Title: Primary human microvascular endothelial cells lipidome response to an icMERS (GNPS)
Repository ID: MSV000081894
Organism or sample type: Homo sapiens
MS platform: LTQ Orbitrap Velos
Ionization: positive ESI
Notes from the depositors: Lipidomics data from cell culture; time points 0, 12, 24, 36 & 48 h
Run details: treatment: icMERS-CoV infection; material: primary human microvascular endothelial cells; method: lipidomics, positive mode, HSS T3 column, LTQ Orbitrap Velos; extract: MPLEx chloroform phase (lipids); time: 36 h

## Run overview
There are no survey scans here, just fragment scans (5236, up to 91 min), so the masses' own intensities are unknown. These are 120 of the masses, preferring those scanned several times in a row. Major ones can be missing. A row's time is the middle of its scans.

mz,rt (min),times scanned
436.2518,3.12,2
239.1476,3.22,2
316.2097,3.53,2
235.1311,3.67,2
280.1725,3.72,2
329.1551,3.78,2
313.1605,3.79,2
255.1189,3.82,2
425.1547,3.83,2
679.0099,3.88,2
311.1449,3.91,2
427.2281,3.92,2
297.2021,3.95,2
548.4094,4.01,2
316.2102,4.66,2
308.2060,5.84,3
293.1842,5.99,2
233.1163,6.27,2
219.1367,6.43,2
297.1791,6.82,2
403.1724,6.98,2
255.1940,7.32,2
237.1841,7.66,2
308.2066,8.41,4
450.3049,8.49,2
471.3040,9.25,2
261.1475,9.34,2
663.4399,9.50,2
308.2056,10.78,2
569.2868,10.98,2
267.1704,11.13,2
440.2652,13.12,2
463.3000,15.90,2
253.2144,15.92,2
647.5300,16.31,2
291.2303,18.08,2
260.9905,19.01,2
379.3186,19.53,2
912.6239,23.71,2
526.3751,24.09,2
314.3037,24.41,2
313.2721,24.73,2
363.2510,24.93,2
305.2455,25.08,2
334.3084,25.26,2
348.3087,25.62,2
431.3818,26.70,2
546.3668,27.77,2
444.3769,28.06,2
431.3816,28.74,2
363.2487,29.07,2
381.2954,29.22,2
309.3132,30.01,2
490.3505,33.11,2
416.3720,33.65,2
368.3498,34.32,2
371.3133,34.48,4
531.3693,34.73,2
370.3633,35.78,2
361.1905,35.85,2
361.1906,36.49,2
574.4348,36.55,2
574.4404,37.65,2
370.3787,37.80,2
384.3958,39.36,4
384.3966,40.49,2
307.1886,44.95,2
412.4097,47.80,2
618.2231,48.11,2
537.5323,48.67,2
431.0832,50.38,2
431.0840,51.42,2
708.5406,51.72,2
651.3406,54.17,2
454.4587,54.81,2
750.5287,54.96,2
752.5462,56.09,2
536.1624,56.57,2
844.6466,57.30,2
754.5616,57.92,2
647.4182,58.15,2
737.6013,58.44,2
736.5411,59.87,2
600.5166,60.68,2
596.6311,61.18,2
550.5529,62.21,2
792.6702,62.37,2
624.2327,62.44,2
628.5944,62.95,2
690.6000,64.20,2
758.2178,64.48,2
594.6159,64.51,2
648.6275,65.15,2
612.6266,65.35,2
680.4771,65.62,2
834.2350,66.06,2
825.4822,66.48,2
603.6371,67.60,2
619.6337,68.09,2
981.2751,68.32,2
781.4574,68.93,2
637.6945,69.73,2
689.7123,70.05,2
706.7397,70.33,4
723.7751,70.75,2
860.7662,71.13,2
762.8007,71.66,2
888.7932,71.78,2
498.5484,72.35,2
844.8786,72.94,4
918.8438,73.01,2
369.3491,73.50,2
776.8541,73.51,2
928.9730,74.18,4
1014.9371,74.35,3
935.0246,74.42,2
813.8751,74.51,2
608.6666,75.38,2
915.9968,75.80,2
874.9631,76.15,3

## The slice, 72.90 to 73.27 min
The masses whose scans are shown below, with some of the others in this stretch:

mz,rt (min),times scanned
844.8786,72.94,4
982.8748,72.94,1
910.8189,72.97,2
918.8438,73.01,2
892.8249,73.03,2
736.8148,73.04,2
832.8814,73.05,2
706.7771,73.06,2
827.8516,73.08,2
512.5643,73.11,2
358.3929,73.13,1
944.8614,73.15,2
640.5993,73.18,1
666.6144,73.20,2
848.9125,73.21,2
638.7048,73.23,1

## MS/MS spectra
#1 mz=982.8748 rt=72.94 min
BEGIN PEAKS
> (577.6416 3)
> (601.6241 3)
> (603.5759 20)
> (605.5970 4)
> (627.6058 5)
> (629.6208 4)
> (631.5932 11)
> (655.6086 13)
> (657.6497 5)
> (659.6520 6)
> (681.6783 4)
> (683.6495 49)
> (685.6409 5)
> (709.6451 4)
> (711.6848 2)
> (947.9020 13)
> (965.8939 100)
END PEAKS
Ion formula probably C63H116NO6+. Some main peaks are unassigned, so the spectrum may be mixed.

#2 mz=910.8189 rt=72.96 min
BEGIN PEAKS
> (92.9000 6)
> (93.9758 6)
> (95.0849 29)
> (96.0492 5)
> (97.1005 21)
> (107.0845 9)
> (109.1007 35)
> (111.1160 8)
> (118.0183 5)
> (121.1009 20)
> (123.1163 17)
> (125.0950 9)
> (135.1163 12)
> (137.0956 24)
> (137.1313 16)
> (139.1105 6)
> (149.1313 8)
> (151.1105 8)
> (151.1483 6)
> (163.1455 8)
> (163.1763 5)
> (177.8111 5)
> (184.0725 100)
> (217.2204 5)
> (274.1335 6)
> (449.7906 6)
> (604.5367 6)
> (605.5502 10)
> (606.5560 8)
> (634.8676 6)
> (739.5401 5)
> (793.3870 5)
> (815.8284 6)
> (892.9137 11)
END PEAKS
By mass alone: 151.1483 C11H19+, 149.1313 C11H17+, 137.1313 C10H17+, 137.0956 C9H13O+, 135.1163 C10H15+, 123.1163 C9H15+, 121.1009 C9H13+, 111.1160 C8H15+, 109.1007 C8H13+, 107.0845 C8H11+, 97.1005 C7H13+, 95.0849 C7H11+. Formula: undetermined. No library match.

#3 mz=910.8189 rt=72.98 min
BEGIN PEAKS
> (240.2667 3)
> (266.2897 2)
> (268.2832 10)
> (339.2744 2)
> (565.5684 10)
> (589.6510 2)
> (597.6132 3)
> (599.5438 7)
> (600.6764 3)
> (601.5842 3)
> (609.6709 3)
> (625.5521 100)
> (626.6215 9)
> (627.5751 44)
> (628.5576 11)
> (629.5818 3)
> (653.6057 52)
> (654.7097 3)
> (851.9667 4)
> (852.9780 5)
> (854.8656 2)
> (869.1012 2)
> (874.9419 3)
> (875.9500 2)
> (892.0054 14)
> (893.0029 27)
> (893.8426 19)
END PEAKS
Ion formula probably C59H108NO5+. A better scan would help confirm this.
Assigned peaks: 565.5684 C41H73+; 625.5521 C42H73O3+; 626.6215 C43H80NO+; 653.6057 C41H81O5+

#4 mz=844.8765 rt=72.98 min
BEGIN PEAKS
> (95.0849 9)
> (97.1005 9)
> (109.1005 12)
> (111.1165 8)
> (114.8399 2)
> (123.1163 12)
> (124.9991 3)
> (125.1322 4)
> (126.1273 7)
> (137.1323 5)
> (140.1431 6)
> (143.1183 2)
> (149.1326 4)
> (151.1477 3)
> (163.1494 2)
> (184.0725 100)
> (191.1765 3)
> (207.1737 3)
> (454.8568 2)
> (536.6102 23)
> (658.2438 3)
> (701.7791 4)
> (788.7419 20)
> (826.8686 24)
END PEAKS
Mass differences fit H2O to 826.8686. By mass alone: 140.1431 C9H18N+, 126.1273 C8H16N+, 123.1163 C9H15+, 111.1165 C8H15+, 109.1005 C8H13+, 97.1005 C7H13+, 95.0849 C7H11+. Formula: undetermined. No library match.

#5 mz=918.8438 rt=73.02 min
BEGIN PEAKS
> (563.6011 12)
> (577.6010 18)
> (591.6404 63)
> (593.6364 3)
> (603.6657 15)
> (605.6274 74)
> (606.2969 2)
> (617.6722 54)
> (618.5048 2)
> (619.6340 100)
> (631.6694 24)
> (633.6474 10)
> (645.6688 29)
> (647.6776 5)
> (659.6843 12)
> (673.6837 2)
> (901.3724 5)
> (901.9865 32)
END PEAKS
Ion formula probably C58H112NO6+.

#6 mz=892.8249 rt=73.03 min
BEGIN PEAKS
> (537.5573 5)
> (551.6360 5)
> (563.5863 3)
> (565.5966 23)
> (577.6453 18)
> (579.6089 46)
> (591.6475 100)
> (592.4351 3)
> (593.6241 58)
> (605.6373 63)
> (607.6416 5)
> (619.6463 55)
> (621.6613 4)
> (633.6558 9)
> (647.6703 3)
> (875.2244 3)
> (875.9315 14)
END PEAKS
The ion is C56H110NO6+. A better scan would help confirm this.

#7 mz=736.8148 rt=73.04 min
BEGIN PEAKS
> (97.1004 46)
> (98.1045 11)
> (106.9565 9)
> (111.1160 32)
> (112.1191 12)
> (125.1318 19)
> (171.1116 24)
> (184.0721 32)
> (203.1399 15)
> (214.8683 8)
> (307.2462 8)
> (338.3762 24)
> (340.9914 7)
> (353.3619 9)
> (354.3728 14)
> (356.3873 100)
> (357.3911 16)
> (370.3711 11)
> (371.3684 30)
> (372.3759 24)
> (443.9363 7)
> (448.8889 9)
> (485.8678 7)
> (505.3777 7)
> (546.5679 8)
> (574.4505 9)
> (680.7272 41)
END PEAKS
By mass alone: 125.1318 C9H17+, 111.1160 C8H15+, 97.1004 C7H13+. Formula: undetermined. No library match.

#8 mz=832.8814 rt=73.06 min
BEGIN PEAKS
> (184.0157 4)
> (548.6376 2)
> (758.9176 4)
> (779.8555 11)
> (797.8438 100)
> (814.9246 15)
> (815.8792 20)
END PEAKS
Ion formula probably C56H114NO2+.
Assigned peaks: 797.8438 C56H109O+
Ranked candidates for C56H110O2 [M+NH4]+: dotriacontyl tetracos-15-enoate, CCCCCCCCC=CCCCCCCCCCCCCCC(=O)OCCCCCCCCCCCCCCCCCCCCCCCCCCCCCCCC (8%); 31-methyltritriacontyl docos-13-enoate, CCCCCCCCC=CCCCCCCCCCCCC(=O)OCCCCCCCCCCCCCCCCCCCCCCCCCCCCCCC(C)CC (6%); 32-methyltritriacontyl docos-13-enoate, CCCCCCCCC=CCCCCCCCCCCCC(=O)OCCCCCCCCCCCCCCCCCCCCCCCCCCCCCCCC(C)C (5%); [(Z)-octadec-9-enyl] octatriacontanoate, CCCCCCCCC=CCCCCCCCCOC(=O)CCCCCCCCCCCCCCCCCCCCCCCCCCCCCCCCCCCCC (5%); tetratriacontyl docos-13-enoate, CCCCCCCCC=CCCCCCCCCCCCC(=O)OCCCCCCCCCCCCCCCCCCCCCCCCCCCCCCCCCC (4%); something else (72%)

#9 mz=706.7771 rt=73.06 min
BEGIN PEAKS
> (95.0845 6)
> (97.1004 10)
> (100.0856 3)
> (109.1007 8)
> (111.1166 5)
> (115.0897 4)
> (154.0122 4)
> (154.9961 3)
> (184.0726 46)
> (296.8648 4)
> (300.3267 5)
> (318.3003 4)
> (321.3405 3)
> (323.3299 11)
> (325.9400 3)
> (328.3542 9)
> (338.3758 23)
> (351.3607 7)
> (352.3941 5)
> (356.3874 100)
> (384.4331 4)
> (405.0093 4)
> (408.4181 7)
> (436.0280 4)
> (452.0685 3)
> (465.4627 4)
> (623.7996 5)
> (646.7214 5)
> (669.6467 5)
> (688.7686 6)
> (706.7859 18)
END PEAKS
By mass alone: 111.1166 C8H15+, 109.1007 C8H13+, 97.1004 C7H13+, 95.0845 C7H11+. Formula: undetermined. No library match.

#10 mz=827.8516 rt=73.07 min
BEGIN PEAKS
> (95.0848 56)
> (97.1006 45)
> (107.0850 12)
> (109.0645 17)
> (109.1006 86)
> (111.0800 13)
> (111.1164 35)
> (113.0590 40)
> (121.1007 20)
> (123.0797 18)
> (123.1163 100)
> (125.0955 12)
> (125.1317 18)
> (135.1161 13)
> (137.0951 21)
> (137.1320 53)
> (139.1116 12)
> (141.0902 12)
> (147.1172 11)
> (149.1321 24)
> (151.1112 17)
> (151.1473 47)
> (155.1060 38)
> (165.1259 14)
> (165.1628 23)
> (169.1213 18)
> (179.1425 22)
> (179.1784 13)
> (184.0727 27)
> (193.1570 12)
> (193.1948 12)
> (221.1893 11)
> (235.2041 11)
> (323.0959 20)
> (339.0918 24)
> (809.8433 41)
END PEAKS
Mass differences fit H2O to 809.8433. By mass alone: 165.1628 C12H21+, 151.1473 C11H19+, 151.1112 C10H15O+, 149.1321 C11H17+, 139.1116 C9H15O+, 137.1320 C10H17+, 135.1161 C10H15+, 125.1317 C9H17+, 123.1163 C9H15+, 121.1007 C9H13+, 111.1164 C8H15+, 109.1006 C8H13+, 109.0645 C7H9O+, 107.0850 C8H11+, 97.1006 C7H13+, 95.0848 C7H11+. Formula: undetermined. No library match.

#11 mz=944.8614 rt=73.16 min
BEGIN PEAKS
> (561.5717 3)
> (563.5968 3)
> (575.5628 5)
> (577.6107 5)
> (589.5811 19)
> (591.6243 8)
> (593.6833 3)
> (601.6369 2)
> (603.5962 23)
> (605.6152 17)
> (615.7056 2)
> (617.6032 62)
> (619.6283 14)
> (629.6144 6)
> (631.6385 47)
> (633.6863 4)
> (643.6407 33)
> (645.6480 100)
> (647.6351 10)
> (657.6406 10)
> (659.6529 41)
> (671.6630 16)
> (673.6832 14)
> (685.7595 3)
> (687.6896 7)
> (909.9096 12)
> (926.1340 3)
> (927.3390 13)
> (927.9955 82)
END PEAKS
Ion formula probably C60H114NO6+.

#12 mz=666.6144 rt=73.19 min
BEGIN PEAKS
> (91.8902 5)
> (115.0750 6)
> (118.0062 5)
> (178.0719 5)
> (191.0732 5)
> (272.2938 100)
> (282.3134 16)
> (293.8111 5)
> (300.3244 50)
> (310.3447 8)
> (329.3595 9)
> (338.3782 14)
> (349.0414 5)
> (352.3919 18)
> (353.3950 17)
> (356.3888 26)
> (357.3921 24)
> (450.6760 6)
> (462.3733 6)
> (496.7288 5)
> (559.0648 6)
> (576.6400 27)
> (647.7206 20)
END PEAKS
The ion is C45H80NO2+. A better scan would help confirm this.
Assigned peaks: 115.0750 C6H11O2+; 272.2938 C17H38NO+; 282.3134 C19H40N+; 300.3244 C19H42NO+; 310.3447 C21H44N+; 338.3782 C23H48N+; 352.3919 C24H50N+; 356.3888 C23H50NO+

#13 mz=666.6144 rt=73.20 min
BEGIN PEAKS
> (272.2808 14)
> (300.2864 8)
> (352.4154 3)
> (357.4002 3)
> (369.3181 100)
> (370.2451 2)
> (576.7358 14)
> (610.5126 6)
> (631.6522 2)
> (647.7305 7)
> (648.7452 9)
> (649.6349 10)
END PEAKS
Ion formula probably C45H80NO2+. A better scan would help confirm this.

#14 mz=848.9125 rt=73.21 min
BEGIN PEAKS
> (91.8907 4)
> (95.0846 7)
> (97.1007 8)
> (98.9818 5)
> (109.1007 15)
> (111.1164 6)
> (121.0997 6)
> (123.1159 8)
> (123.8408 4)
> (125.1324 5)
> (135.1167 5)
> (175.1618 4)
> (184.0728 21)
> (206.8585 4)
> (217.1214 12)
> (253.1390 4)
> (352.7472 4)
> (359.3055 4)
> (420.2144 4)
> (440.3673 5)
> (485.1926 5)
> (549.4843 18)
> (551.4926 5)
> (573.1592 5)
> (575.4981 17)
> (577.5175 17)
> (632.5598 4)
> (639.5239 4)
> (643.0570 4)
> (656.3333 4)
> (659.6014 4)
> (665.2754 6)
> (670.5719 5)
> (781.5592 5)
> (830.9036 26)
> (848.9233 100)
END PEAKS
Mass differences fit H2O to 830.9036. By mass alone: 135.1167 C10H15+, 125.1324 C9H17+, 123.1159 C9H15+, 121.0997 C9H13+, 111.1164 C8H15+, 109.1007 C8H13+, 97.1007 C7H13+, 95.0846 C7H11+. Formula: undetermined. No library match.

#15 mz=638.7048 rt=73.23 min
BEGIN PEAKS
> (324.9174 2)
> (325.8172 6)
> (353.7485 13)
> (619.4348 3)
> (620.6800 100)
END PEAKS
Likely inorganic or metal-containing ion.

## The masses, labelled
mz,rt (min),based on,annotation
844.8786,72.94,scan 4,unassigned
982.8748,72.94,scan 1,tentatively C63H116NO6+ (the spectrum may be mixed)
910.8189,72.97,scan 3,tentatively C59H108NO5+
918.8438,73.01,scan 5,tentatively C58H112NO6+
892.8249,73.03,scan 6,probably C56H110NO6+
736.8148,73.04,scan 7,unassigned
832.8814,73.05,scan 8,tentatively C56H114NO2+
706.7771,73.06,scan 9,unassigned
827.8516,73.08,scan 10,unassigned
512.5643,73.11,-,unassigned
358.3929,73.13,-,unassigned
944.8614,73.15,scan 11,tentatively C60H114NO6+
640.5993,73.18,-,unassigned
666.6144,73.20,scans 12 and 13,probably C45H80NO2+
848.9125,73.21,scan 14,unassigned
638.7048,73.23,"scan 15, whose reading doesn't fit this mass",unassigned